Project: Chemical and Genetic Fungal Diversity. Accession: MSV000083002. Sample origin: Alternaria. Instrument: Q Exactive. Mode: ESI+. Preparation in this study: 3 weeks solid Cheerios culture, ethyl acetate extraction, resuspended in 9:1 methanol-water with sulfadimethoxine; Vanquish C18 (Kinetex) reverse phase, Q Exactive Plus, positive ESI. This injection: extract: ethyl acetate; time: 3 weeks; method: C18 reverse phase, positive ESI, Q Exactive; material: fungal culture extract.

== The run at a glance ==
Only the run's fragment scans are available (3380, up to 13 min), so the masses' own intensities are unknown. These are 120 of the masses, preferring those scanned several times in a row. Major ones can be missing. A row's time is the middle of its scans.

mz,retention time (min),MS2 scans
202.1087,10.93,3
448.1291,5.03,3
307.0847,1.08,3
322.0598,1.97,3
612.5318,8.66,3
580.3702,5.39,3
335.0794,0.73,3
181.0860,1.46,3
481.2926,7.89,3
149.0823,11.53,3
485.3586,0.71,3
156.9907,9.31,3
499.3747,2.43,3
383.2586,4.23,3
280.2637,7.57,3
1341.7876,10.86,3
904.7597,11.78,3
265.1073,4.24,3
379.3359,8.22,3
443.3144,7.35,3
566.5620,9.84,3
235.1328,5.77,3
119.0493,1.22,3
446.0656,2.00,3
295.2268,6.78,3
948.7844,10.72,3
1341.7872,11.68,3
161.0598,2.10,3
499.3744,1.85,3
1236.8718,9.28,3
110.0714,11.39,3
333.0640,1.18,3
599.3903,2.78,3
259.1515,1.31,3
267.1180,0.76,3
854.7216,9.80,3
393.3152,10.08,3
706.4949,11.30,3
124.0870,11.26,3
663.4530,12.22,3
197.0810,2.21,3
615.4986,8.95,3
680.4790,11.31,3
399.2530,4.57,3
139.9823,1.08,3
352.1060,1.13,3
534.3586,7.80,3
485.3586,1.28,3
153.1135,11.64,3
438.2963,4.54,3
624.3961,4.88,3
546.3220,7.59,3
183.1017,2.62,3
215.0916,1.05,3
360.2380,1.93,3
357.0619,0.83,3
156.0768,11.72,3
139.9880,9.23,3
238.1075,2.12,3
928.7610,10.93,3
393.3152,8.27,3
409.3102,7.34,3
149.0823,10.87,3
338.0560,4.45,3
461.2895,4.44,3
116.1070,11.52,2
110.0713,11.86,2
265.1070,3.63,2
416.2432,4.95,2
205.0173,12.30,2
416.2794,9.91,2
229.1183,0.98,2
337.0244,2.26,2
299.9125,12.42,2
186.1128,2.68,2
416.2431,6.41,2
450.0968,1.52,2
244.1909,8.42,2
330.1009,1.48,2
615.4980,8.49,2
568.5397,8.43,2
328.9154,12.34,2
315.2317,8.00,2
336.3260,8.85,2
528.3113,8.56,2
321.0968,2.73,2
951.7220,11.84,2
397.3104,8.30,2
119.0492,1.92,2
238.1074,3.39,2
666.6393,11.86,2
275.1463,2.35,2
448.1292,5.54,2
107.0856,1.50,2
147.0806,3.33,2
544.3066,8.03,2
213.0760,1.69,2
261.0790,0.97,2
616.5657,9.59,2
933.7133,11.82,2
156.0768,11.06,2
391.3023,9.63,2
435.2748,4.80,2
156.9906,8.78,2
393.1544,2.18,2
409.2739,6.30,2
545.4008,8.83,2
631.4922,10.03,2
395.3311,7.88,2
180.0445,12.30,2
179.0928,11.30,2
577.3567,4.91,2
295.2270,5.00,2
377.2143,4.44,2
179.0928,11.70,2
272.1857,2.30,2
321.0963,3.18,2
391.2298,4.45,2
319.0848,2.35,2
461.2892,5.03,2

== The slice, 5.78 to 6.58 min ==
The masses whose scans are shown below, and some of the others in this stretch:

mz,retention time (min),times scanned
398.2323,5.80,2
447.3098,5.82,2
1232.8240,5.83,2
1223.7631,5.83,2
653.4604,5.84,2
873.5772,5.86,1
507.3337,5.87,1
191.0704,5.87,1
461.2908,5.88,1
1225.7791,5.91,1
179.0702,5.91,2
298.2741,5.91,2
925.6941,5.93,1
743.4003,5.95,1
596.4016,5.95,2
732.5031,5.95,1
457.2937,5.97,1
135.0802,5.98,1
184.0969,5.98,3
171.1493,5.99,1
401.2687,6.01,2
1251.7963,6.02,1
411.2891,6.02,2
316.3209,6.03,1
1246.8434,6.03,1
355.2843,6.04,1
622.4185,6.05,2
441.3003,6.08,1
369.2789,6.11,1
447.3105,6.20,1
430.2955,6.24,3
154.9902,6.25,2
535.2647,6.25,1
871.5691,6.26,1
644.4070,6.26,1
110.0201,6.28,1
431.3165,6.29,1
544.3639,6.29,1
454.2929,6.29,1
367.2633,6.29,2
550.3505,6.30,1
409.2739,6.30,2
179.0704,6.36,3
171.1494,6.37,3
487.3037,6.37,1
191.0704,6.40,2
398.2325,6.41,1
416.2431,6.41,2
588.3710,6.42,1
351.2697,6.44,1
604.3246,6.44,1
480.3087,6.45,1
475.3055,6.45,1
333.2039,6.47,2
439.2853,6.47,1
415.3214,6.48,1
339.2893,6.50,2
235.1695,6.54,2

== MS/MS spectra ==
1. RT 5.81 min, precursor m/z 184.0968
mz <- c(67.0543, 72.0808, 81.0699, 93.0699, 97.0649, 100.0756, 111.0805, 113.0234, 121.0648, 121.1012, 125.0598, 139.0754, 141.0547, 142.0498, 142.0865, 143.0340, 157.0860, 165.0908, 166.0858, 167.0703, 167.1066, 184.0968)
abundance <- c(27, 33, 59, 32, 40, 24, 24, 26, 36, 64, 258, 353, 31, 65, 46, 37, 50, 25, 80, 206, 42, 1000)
Ion formula C9H14NO3+; adduct and structure open.
Peak formulas, by exact mass: 67.0543: C5H7+ loss of C4H7NO3; 72.0808: C4H10N+ loss of C5H4O3; 81.0699: C6H9+ loss of C3H5NO3; 93.0699: C7H9+ loss of C2H5NO3; 97.0649: C6H9O+ loss of C3H5NO2; 100.0756: C5H10NO+ loss of C4H4O2; 111.0805: C7H11O+ loss of C2H3NO2; 113.0234: C5H5O3+ loss of C4H9N; 121.0648: C8H9O+ loss of CH5NO2; 125.0598: C7H9O2+ loss of C2H5NO; 139.0754: C8H11O2+ loss of CH3NO; 141.0547: C7H9O3+ loss of C2H5N; 142.0498: C6H8NO3+ loss of C3H6; 142.0865: C7H12NO2+ loss of C2H2O; 157.0860: C8H13O3+ loss of HCN; 166.0858: C9H12NO2+ loss of H2O; 167.0703: C9H11O3+ loss of NH3; 184.0968: C9H14NO3+ (precursor)

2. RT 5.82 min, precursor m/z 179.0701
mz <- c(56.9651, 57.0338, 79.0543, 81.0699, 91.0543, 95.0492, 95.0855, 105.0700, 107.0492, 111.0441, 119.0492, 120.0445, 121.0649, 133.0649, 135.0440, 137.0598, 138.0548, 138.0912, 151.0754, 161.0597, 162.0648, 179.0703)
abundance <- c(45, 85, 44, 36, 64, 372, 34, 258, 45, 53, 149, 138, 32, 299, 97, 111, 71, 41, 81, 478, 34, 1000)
Ion C10H11O3+, likely [M+H]+ of C10H10O3; structure open.
Peak formulas, by exact mass: 57.0338: C3H5O+ loss of C7H6O2; 79.0543: C6H7+ loss of C4H4O3; 81.0699: C6H9+ loss of C4H2O3; 91.0543: C7H7+ loss of C3H4O3; 95.0492: C6H7O+ loss of C4H4O2; 95.0855: C7H11+ loss of C3O3; 105.0700: C8H9+ loss of C2H2O3; 107.0492: C7H7O+ loss of C3H4O2; 111.0441: C6H7O2+ loss of C4H4O; 119.0492: C8H7O+ loss of C2H4O2; 121.0649: C8H9O+ loss of C2H2O2; 133.0649: C9H9O+ loss of CH2O2; 135.0440: C8H7O2+ loss of C2H4O; 137.0598: C8H9O2+ loss of C2H2O; 151.0754: C9H11O2+ loss of CO; 161.0597: C10H9O2+ loss of H2O; 179.0703: C10H11O3+ (precursor)

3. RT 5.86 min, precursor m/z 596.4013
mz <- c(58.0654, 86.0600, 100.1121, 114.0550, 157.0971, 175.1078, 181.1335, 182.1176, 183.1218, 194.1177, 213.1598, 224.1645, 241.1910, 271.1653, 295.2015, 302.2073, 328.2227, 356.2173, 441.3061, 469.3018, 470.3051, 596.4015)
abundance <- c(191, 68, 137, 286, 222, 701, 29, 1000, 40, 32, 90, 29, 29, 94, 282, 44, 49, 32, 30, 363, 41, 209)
Ion formula C30H54N5O7+; adduct and structure open. Class: Peptidomimetics.
Peak formulas, by exact mass: 58.0654: C3H8N+; 86.0600: C4H8NO+; 100.1121: C6H14N+; 114.0550: C5H8NO2+; 157.0971: C7H13N2O2+; 175.1078: C7H15N2O3+; 182.1176: C10H16NO2+; 213.1598: C11H21N2O2+; 271.1653: C13H23N2O4+; 295.2015: C16H27N2O3+; 302.2073: C14H28N3O4+; 328.2227: C16H30N3O4+; 469.3018: C23H41N4O6+ loss of C7H13NO; 596.4015: C30H54N5O7+ (precursor)

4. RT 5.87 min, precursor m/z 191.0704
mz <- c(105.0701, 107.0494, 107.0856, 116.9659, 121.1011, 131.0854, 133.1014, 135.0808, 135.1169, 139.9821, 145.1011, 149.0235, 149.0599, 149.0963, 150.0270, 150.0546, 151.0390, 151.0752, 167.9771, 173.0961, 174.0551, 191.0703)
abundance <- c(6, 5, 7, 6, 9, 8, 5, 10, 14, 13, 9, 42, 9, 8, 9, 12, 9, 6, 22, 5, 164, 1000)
Ion formula C11H11O3+; adduct and structure open. Possibly formed in the source.

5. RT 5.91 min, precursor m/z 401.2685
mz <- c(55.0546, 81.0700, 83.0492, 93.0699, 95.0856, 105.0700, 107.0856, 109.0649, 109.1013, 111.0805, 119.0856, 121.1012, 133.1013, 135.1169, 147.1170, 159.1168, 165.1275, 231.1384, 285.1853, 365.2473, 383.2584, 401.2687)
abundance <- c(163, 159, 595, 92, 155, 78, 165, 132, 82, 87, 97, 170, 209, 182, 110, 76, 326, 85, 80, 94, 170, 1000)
Ion formula C25H37O4+; adduct and structure open. Class: Prenol lipids.
Peak formulas, by exact mass: 55.0546: C4H7+; 81.0700: C6H9+; 83.0492: C5H7O+; 93.0699: C7H9+; 95.0856: C7H11+; 105.0700: C8H9+; 107.0856: C8H11+; 109.0649: C7H9O+; 109.1013: C8H13+; 111.0805: C7H11O+; 119.0856: C9H11+; 121.1012: C9H13+; 133.1013: C10H13+; 135.1169: C10H15+; 147.1170: C11H15+; 159.1168: C12H15+; 165.1275: C11H17O+; 231.1384: C15H19O2+ loss of C10H18O2; 285.1853: C19H25O2+ loss of C6H12O2; 365.2473: C25H33O2+ loss of 2 H2O; 383.2584: C25H35O3+ loss of H2O; 401.2687: C25H37O4+ (precursor)

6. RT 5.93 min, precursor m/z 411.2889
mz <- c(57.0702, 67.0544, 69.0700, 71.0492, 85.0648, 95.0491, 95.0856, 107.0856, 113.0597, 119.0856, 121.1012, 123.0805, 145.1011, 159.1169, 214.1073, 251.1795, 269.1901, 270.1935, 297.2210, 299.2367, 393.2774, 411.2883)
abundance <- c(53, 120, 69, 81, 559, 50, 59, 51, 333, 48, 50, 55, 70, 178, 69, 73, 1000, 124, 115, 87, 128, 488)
Ion formula C27H39O3+; adduct and structure open. Class: Steroids and steroid derivatives.
Peak formulas, by exact mass: 57.0702: C4H9+; 67.0544: C5H7+; 69.0700: C5H9+; 71.0492: C4H7O+; 85.0648: C5H9O+; 95.0491: C6H7O+; 95.0856: C7H11+; 107.0856: C8H11+; 113.0597: C6H9O2+; 119.0856: C9H11+; 121.1012: C9H13+; 123.0805: C8H11O+; 145.1011: C11H13+; 159.1169: C12H15+; 251.1795: C19H23+ loss of C8H16O3; 269.1901: C19H25O+ loss of C8H14O2; 297.2210: C21H29O+ loss of C6H10O2; 299.2367: C21H31O+ loss of C6H8O2; 411.2883: C27H39O3+ (precursor)

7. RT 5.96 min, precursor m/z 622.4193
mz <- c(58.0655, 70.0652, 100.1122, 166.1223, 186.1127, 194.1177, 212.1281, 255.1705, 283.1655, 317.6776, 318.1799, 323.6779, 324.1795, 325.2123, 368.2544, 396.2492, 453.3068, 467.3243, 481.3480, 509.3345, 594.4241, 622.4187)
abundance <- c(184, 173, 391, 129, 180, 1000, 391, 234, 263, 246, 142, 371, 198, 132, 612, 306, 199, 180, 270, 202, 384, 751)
Ion C32H56N5O7+, likely [M+H]+ of C32H55N5O7; structure open. Class: Peptidomimetics.
Peak formulas, by exact mass: 58.0655: C3H8N+; 70.0652: C4H8N+; 100.1122: C6H14N+; 166.1223: C10H16NO+; 186.1127: C9H16NO3+; 194.1177: C11H16NO2+; 212.1281: C11H18NO3+; 255.1705: C13H23N2O3+; 283.1655: C14H23N2O4+; 324.1795: C15H24N4O4+•; 325.2123: C17H29N2O4+; 368.2544: C19H34N3O4+; 396.2492: C20H34N3O5+; 453.3068: C23H41N4O5+ loss of C9H15NO2; 509.3345: C26H45N4O6+ loss of C6H11NO; 594.4241: C31H56N5O6+ loss of CO; 622.4187: C32H56N5O7+ (precursor)

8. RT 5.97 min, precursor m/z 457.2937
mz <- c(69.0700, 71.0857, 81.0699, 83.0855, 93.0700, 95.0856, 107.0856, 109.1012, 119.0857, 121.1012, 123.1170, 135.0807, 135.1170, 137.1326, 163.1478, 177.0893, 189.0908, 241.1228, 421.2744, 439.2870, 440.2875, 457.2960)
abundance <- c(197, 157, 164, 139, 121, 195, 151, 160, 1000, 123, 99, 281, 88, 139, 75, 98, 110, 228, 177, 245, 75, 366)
Ion formula C28H41O5+; adduct and structure open.
Peak formulas, by exact mass: 69.0700: C5H9+; 71.0857: C5H11+; 81.0699: C6H9+; 83.0855: C6H11+; 93.0700: C7H9+; 95.0856: C7H11+; 107.0856: C8H11+; 109.1012: C8H13+; 119.0857: C9H11+; 121.1012: C9H13+; 123.1170: C9H15+; 135.0807: C9H11O+; 135.1170: C10H15+; 137.1326: C10H17+; 163.1478: C12H19+; 189.0908: C12H13O2+; 241.1228: C16H17O2+; 421.2744: C28H37O3+ loss of 2 H2O; 457.2960: C28H41O5+ (precursor)

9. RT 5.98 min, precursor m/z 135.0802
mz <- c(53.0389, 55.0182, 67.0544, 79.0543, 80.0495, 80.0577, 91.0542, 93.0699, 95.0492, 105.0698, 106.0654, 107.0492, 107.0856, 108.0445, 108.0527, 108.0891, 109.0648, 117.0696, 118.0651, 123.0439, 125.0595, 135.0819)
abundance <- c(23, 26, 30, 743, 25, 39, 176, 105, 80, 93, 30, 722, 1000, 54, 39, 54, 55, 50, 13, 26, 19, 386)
Ion formula C9H11O+; adduct and structure open.
Peak formulas, by exact mass: 79.0543: C6H7+ loss of C3H4O; 91.0542: C7H7+ loss of C2H4O; 93.0699: C7H9+ loss of C2H2O; 95.0492: C6H7O+ loss of C3H4; 105.0698: C8H9+ loss of CH2O; 107.0492: C7H7O+ loss of C2H4; 107.0856: C8H11+ loss of CO; 109.0648: C7H9O+ loss of C2H2; 117.0696: C9H9+ loss of H2O; 135.0819: C9H11O+ (precursor)

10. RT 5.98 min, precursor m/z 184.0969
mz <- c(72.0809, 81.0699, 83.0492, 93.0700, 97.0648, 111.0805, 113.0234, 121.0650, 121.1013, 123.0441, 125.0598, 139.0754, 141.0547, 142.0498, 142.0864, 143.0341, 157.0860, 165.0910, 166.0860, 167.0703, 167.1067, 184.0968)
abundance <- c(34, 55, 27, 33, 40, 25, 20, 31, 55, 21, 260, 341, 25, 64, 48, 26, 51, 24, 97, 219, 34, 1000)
Ion C9H14NO3+, likely [M+H]+ of C9H13NO3; structure open.
Peak formulas, by exact mass: 72.0809: C4H10N+ loss of C5H4O3; 81.0699: C6H9+ loss of C3H5NO3; 83.0492: C5H7O+ loss of C4H7NO2; 93.0700: C7H9+ loss of C2H5NO3; 97.0648: C6H9O+ loss of C3H5NO2; 111.0805: C7H11O+ loss of C2H3NO2; 113.0234: C5H5O3+ loss of C4H9N; 121.0650: C8H9O+ loss of CH5NO2; 123.0441: C7H7O2+ loss of C2H7NO; 125.0598: C7H9O2+ loss of C2H5NO; 139.0754: C8H11O2+ loss of CH3NO; 141.0547: C7H9O3+ loss of C2H5N; 142.0498: C6H8NO3+ loss of C3H6; 142.0864: C7H12NO2+ loss of C2H2O; 157.0860: C8H13O3+ loss of HCN; 166.0860: C9H12NO2+ loss of H2O; 167.0703: C9H11O3+ loss of NH3; 184.0968: C9H14NO3+ (precursor)
Possible structures for C9H13NO3 [M+H]+ (probability): 3-Aipta, CC(=O)C1=C(O)C(C(C)C)NC1=O, p=20%; not listed, p=80%

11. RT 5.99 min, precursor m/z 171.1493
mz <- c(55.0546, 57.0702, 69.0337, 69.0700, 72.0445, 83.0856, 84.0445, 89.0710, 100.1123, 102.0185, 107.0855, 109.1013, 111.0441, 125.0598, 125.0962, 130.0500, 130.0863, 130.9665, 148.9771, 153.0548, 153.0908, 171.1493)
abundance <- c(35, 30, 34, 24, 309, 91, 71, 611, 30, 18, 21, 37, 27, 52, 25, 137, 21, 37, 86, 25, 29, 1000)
Ion C9H19N2O+, likely [M+H]+ of C9H18N2O; structure open.
Peak formulas, by exact mass: 55.0546: C4H7+ loss of C5H12N2O; 57.0702: C4H9+ loss of C5H10N2O; 69.0337: C4H5O+ loss of C5H14N2; 72.0445: C3H6NO+ loss of C6H13N; 83.0856: C6H11+ loss of C3H8N2O; 84.0445: C4H6NO+ loss of C5H13N; 89.0710: C3H9N2O+ loss of C6H10; 100.1123: C6H14N+ loss of C3H5NO; 109.1013: C8H13+ loss of CH6N2O; 125.0962: C8H13O+ loss of CH6N2; 171.1493: C9H19N2O+ (precursor)
Possible structures for C9H18N2O [M+H]+ (probability): 3-Cyclohexyl-1,1-dimethylurea, CN(C)C(=O)NC1CCCCC1, p=14%; not listed, p=86%

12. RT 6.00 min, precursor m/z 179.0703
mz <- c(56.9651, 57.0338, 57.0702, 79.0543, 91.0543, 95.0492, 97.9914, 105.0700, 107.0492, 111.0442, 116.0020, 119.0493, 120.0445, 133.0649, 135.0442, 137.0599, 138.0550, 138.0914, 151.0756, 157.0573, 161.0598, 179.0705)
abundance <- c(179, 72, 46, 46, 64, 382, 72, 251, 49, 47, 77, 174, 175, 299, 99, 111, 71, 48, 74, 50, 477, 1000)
Ion C10H11O3+, likely [M+H]+ of C10H10O3; structure open.
Peak formulas, by exact mass: 57.0338: C3H5O+ loss of C7H6O2; 79.0543: C6H7+ loss of C4H4O3; 91.0543: C7H7+ loss of C3H4O3; 95.0492: C6H7O+ loss of C4H4O2; 105.0700: C8H9+ loss of C2H2O3; 107.0492: C7H7O+ loss of C3H4O2; 111.0442: C6H7O2+ loss of C4H4O; 119.0493: C8H7O+ loss of C2H4O2; 133.0649: C9H9O+ loss of CH2O2; 135.0442: C8H7O2+ loss of C2H4O; 137.0599: C8H9O2+ loss of C2H2O; 151.0756: C9H11O2+ loss of CO; 161.0598: C10H9O2+ loss of H2O; 179.0705: C10H11O3+ (precursor)

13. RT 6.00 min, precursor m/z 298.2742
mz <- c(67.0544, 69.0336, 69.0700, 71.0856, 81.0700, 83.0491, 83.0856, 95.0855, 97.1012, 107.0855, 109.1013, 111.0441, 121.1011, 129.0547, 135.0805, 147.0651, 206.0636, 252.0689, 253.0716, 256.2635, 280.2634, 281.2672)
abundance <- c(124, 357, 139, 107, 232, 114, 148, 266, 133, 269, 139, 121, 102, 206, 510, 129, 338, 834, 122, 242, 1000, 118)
Ion C18H36NO2+, likely [M+H]+ of C18H35NO2; structure open.
Peak formulas, by exact mass: 67.0544: C5H7+; 69.0336: C4H5O+; 69.0700: C5H9+; 71.0856: C5H11+; 81.0700: C6H9+; 83.0491: C5H7O+; 83.0856: C6H11+; 95.0855: C7H11+; 97.1012: C7H13+; 107.0855: C8H11+; 109.1013: C8H13+ loss of C10H23NO2; 111.0441: C6H7O2+; 121.1011: C9H13+; 135.0805: C9H11O+; 256.2635: C16H34NO+ loss of C2H2O; 280.2634: C18H34NO+ loss of H2O

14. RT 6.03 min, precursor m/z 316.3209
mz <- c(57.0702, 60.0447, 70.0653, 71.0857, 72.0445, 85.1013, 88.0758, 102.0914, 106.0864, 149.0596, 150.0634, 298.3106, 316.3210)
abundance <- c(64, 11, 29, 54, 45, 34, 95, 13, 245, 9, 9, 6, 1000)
Ion formula C19H42NO2+; adduct and structure open.
Peak formulas, by exact mass: 57.0702: C4H9+; 71.0857: C5H11+; 85.1013: C6H13+; 316.3210: C19H42NO2+ (precursor)

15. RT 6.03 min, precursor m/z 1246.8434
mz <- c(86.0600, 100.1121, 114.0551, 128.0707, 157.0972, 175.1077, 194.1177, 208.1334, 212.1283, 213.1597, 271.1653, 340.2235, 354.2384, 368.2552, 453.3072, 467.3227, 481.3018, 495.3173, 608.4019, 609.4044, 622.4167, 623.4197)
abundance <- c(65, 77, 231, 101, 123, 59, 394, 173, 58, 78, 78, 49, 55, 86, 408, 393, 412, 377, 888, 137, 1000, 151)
Low-mass fragments fit 157.0972 C7H13N2O2+, 128.0707 C6H10NO2+, 114.0551 C5H8NO2+, 100.1121 C6H14N+, 86.0600 C4H8NO+.

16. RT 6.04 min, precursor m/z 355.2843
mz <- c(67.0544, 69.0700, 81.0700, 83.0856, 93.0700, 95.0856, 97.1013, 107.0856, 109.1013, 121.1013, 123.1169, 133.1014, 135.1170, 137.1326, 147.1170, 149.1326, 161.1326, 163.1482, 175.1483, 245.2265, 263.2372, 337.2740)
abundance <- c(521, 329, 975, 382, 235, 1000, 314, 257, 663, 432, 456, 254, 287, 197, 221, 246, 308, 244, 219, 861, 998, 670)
Ion formula C21H39O4+; adduct and structure open.
Peak formulas, by exact mass: 67.0544: C5H7+; 69.0700: C5H9+; 81.0700: C6H9+; 83.0856: C6H11+; 93.0700: C7H9+; 95.0856: C7H11+; 97.1013: C7H13+; 107.0856: C8H11+; 109.1013: C8H13+; 121.1013: C9H13+; 123.1169: C9H15+; 133.1014: C10H13+; 135.1170: C10H15+; 137.1326: C10H17+; 147.1170: C11H15+; 149.1326: C11H17+; 161.1326: C12H17+; 163.1482: C12H19+ loss of C9H20O4; 175.1483: C13H19+; 245.2265: C18H29+; 263.2372: C18H31O+ loss of C3H8O3; 337.2740: C21H37O3+ loss of H2O

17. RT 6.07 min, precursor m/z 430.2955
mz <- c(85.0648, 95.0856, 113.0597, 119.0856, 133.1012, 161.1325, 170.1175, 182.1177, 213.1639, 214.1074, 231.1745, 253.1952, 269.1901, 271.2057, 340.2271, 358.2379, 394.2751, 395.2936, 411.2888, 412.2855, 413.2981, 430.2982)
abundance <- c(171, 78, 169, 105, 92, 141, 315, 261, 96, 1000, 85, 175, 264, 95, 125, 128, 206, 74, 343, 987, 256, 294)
Tentatively CCC(C)c1c(O)c(C(=O)C2C3C(C)CC(C)CC3C=CC2C2(C)OC2C)c(O)n1C (C26H39NO4, [M+H]+).
Peak formulas, by exact mass: 85.0648: C5H9O+; 95.0856: C7H11+; 113.0597: C6H9O2+; 119.0856: C9H11+; 133.1012: C10H13+; 161.1325: C12H17+; 170.1175: C9H16NO2+; 182.1177: C10H16NO2+; 213.1639: C16H21+; 214.1074: C10H16NO4+; 231.1745: C16H23O+ loss of C10H17NO3; 253.1952: C19H25+ loss of C7H15NO4; 269.1901: C19H25O+ loss of C7H15NO3; 271.2057: C19H27O+ loss of C7H13NO3; 340.2271: C22H30NO2+ loss of C4H10O2; 358.2379: C22H32NO3+ loss of C4H8O; 394.2751: C26H36NO2+ loss of 2 H2O; 412.2855: C26H38NO3+ loss of H2O; 430.2982: C26H40NO4+ (precursor)
Possible structures for C26H39NO4 [M+H]+ (probability): CCC(C)c1c(O)c(C(=O)C2C3C(C)CC(C)CC3C=CC2C2(C)OC2C)c(O)n1C, p=55%; C=C(C(C)O)C1C=CC2CC(C)CC(C)C2C1C(O)=C1C(=O)C(C(C)CC)N(C)C1=O, p=6%; CC1=CC2CC(C)CC(C)C2C(C(=O)C2=C(O)C(C(C)C)N(C)C2=O)C1C1(C)OC1C, p=5%; CC(C)CC1C(=O)C(=C(O)C2C3C(C)CC(C)CC3C=CC2C2(C)OC2C)C(=O)N1C, p=3%; not listed, p=31%

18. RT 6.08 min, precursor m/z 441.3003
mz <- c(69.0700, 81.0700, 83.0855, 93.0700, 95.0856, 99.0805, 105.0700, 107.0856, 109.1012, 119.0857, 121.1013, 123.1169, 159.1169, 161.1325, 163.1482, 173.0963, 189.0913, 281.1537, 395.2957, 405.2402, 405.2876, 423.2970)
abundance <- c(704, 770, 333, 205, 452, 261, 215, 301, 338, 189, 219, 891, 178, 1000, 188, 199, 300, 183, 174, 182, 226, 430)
Precursor loses CH2O2 to 395.2957. Candidate ion formulas, none certain: C28H41O4+ 0.89. Assuming C28H41O4+: fragment formulas: 395.2957 C27H39O2+, 281.1537 C19H21O2+, 189.0913 C12H13O2+, 173.0963 C12H13O+, 163.1482 C12H19+, 161.1325 C12H17+, 159.1169 C12H15+, 123.1169 C9H15+, 121.1013 C9H13+, 119.0857 C9H11+, 109.1012 C8H13+, 107.0856 C8H11+, 105.0700 C8H9+, 99.0805 C6H11O+, 95.0856 C7H11+, 93.0700 C7H9+, 83.0855 C6H11+, 81.0700 C6H9+, 69.0700 C5H9+. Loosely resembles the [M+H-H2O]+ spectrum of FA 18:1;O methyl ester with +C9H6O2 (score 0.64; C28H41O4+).

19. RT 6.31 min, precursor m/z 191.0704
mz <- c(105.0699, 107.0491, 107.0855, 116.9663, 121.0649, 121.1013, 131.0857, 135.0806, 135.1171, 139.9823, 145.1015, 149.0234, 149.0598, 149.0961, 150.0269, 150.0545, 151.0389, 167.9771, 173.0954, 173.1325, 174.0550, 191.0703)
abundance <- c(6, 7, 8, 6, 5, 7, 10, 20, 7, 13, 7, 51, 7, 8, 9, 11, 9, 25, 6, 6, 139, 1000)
Ion formula C11H11O3+; adduct and structure open. Possibly formed in the source.

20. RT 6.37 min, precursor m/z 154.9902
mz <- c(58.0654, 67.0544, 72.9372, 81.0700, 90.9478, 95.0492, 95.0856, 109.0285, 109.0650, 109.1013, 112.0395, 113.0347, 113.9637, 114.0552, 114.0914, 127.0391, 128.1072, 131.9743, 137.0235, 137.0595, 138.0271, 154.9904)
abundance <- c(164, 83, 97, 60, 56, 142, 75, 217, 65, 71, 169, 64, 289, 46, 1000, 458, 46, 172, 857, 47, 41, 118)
Probably not a sample metabolite as such: iron adduct ion, FeC4H7N2O+. This scan alone may not settle the call.

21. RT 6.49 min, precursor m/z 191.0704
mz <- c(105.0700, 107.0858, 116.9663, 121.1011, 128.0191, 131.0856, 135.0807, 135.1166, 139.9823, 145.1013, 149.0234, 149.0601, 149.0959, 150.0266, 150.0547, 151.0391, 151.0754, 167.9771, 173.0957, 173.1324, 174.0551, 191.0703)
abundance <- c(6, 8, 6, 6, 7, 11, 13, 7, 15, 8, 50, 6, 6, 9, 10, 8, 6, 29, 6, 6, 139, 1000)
Ion formula C11H11O3+; adduct and structure open. Possibly formed in the source.

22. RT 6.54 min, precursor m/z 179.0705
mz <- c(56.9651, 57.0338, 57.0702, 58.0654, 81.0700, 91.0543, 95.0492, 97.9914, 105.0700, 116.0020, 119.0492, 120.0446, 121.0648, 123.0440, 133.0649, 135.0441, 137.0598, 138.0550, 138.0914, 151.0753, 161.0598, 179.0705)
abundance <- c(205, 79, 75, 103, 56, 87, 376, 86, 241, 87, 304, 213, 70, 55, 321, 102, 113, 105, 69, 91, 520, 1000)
Ion C10H11O3+, likely [M+H]+ of C10H10O3; structure open.
Peak formulas, by exact mass: 57.0338: C3H5O+ loss of C7H6O2; 81.0700: C6H9+ loss of C4H2O3; 91.0543: C7H7+ loss of C3H4O3; 95.0492: C6H7O+ loss of C4H4O2; 105.0700: C8H9+ loss of C2H2O3; 119.0492: C8H7O+ loss of C2H4O2; 121.0648: C8H9O+ loss of C2H2O2; 123.0440: C7H7O2+ loss of C3H4O; 133.0649: C9H9O+ loss of CH2O2; 135.0441: C8H7O2+ loss of C2H4O; 137.0598: C8H9O2+ loss of C2H2O; 151.0753: C9H11O2+ loss of CO; 161.0598: C10H9O2+ loss of H2O; 179.0705: C10H11O3+ (precursor)

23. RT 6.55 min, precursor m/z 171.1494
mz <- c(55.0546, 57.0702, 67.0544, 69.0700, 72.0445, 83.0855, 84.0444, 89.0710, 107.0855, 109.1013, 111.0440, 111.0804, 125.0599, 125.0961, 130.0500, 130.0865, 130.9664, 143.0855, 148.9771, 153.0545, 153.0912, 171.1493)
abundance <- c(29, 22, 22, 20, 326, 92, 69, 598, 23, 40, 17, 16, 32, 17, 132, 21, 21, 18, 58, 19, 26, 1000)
Ion C9H19N2O+, likely [M+H]+ of C9H18N2O; structure open.
Peak formulas, by exact mass: 55.0546: C4H7+ loss of C5H12N2O; 72.0445: C3H6NO+ loss of C6H13N; 83.0855: C6H11+ loss of C3H8N2O; 84.0444: C4H6NO+ loss of C5H13N; 89.0710: C3H9N2O+ loss of C6H10; 109.1013: C8H13+ loss of CH6N2O; 171.1493: C9H19N2O+ (precursor)
Possible structures for C9H18N2O [M+H]+ (probability): 3-Cyclohexyl-1,1-dimethylurea, CN(C)C(=O)NC1CCCCC1, p=14%; not listed, p=86%

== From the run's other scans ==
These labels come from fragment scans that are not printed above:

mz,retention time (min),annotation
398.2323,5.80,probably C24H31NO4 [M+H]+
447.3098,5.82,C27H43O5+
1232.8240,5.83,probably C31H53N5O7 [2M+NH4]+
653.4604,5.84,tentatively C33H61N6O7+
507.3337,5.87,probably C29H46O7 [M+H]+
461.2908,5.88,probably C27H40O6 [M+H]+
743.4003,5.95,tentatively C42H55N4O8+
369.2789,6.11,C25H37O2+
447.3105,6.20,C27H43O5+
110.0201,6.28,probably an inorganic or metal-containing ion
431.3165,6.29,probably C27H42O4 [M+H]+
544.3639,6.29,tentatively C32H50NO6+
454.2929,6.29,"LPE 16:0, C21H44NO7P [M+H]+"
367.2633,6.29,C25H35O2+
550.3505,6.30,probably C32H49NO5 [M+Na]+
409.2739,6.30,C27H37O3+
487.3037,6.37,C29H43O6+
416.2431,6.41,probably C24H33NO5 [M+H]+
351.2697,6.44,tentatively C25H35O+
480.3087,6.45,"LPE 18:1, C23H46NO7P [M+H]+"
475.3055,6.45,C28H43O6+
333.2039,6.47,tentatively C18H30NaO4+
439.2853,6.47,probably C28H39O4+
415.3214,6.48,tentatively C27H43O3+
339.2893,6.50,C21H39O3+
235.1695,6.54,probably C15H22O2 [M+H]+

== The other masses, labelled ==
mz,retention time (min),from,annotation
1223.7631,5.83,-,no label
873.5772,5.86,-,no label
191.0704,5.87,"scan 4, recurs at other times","probably C11H11O3+ (perhaps background, or a peak's tail)"
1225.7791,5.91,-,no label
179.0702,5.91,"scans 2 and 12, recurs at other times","probably C10H10O3 [M+H]+ (perhaps background, or a peak's tail)"
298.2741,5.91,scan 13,probably C18H35NO2 [M+H]+
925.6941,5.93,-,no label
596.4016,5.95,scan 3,C30H54N5O7+
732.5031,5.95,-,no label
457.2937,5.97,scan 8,C28H41O5+
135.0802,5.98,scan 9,C9H11O+
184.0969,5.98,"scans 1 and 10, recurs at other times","probably C9H13NO3 [M+H]+ (perhaps background, or a peak's tail)"
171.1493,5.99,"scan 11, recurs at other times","probably C9H18N2O [M+H]+ (perhaps background, or a peak's tail)"
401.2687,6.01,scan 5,C25H37O4+
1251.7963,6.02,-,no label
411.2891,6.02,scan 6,C27H39O3+
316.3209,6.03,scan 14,C19H42NO2+
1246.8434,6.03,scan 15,no label
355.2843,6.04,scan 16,C21H39O4+
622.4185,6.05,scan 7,probably C32H55N5O7 [M+H]+
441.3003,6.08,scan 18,no label
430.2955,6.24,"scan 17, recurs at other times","tentatively CCC(C)c1c(O)c(C(=O)C2C3C(C)CC(C)CC3C=CC2C2(C)OC2C)c(O)n1C, C26H39NO4 [M+H]+ (perhaps background, or a peak's tail)"
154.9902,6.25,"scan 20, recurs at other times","probably an iron adduct ion (perhaps background, or a peak's tail)"
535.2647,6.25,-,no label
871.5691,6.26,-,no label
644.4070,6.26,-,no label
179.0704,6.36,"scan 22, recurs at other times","probably C10H10O3 [M+H]+ (perhaps background, or a peak's tail)"
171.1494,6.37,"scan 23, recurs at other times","probably C9H18N2O [M+H]+ (perhaps background, or a peak's tail)"
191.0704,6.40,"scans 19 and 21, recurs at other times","probably C11H11O3+ (perhaps background, or a peak's tail)"
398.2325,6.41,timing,probably [M+H-H2O]+ of the molecule that gives 416.2431 (C24H33NO5)
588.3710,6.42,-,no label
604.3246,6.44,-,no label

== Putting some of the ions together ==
- At 6.41 min, 2 masses probably come from one molecule, C24H33NO5: 416.2431 [M+H]+ and 398.2325 [M+H-H2O]+.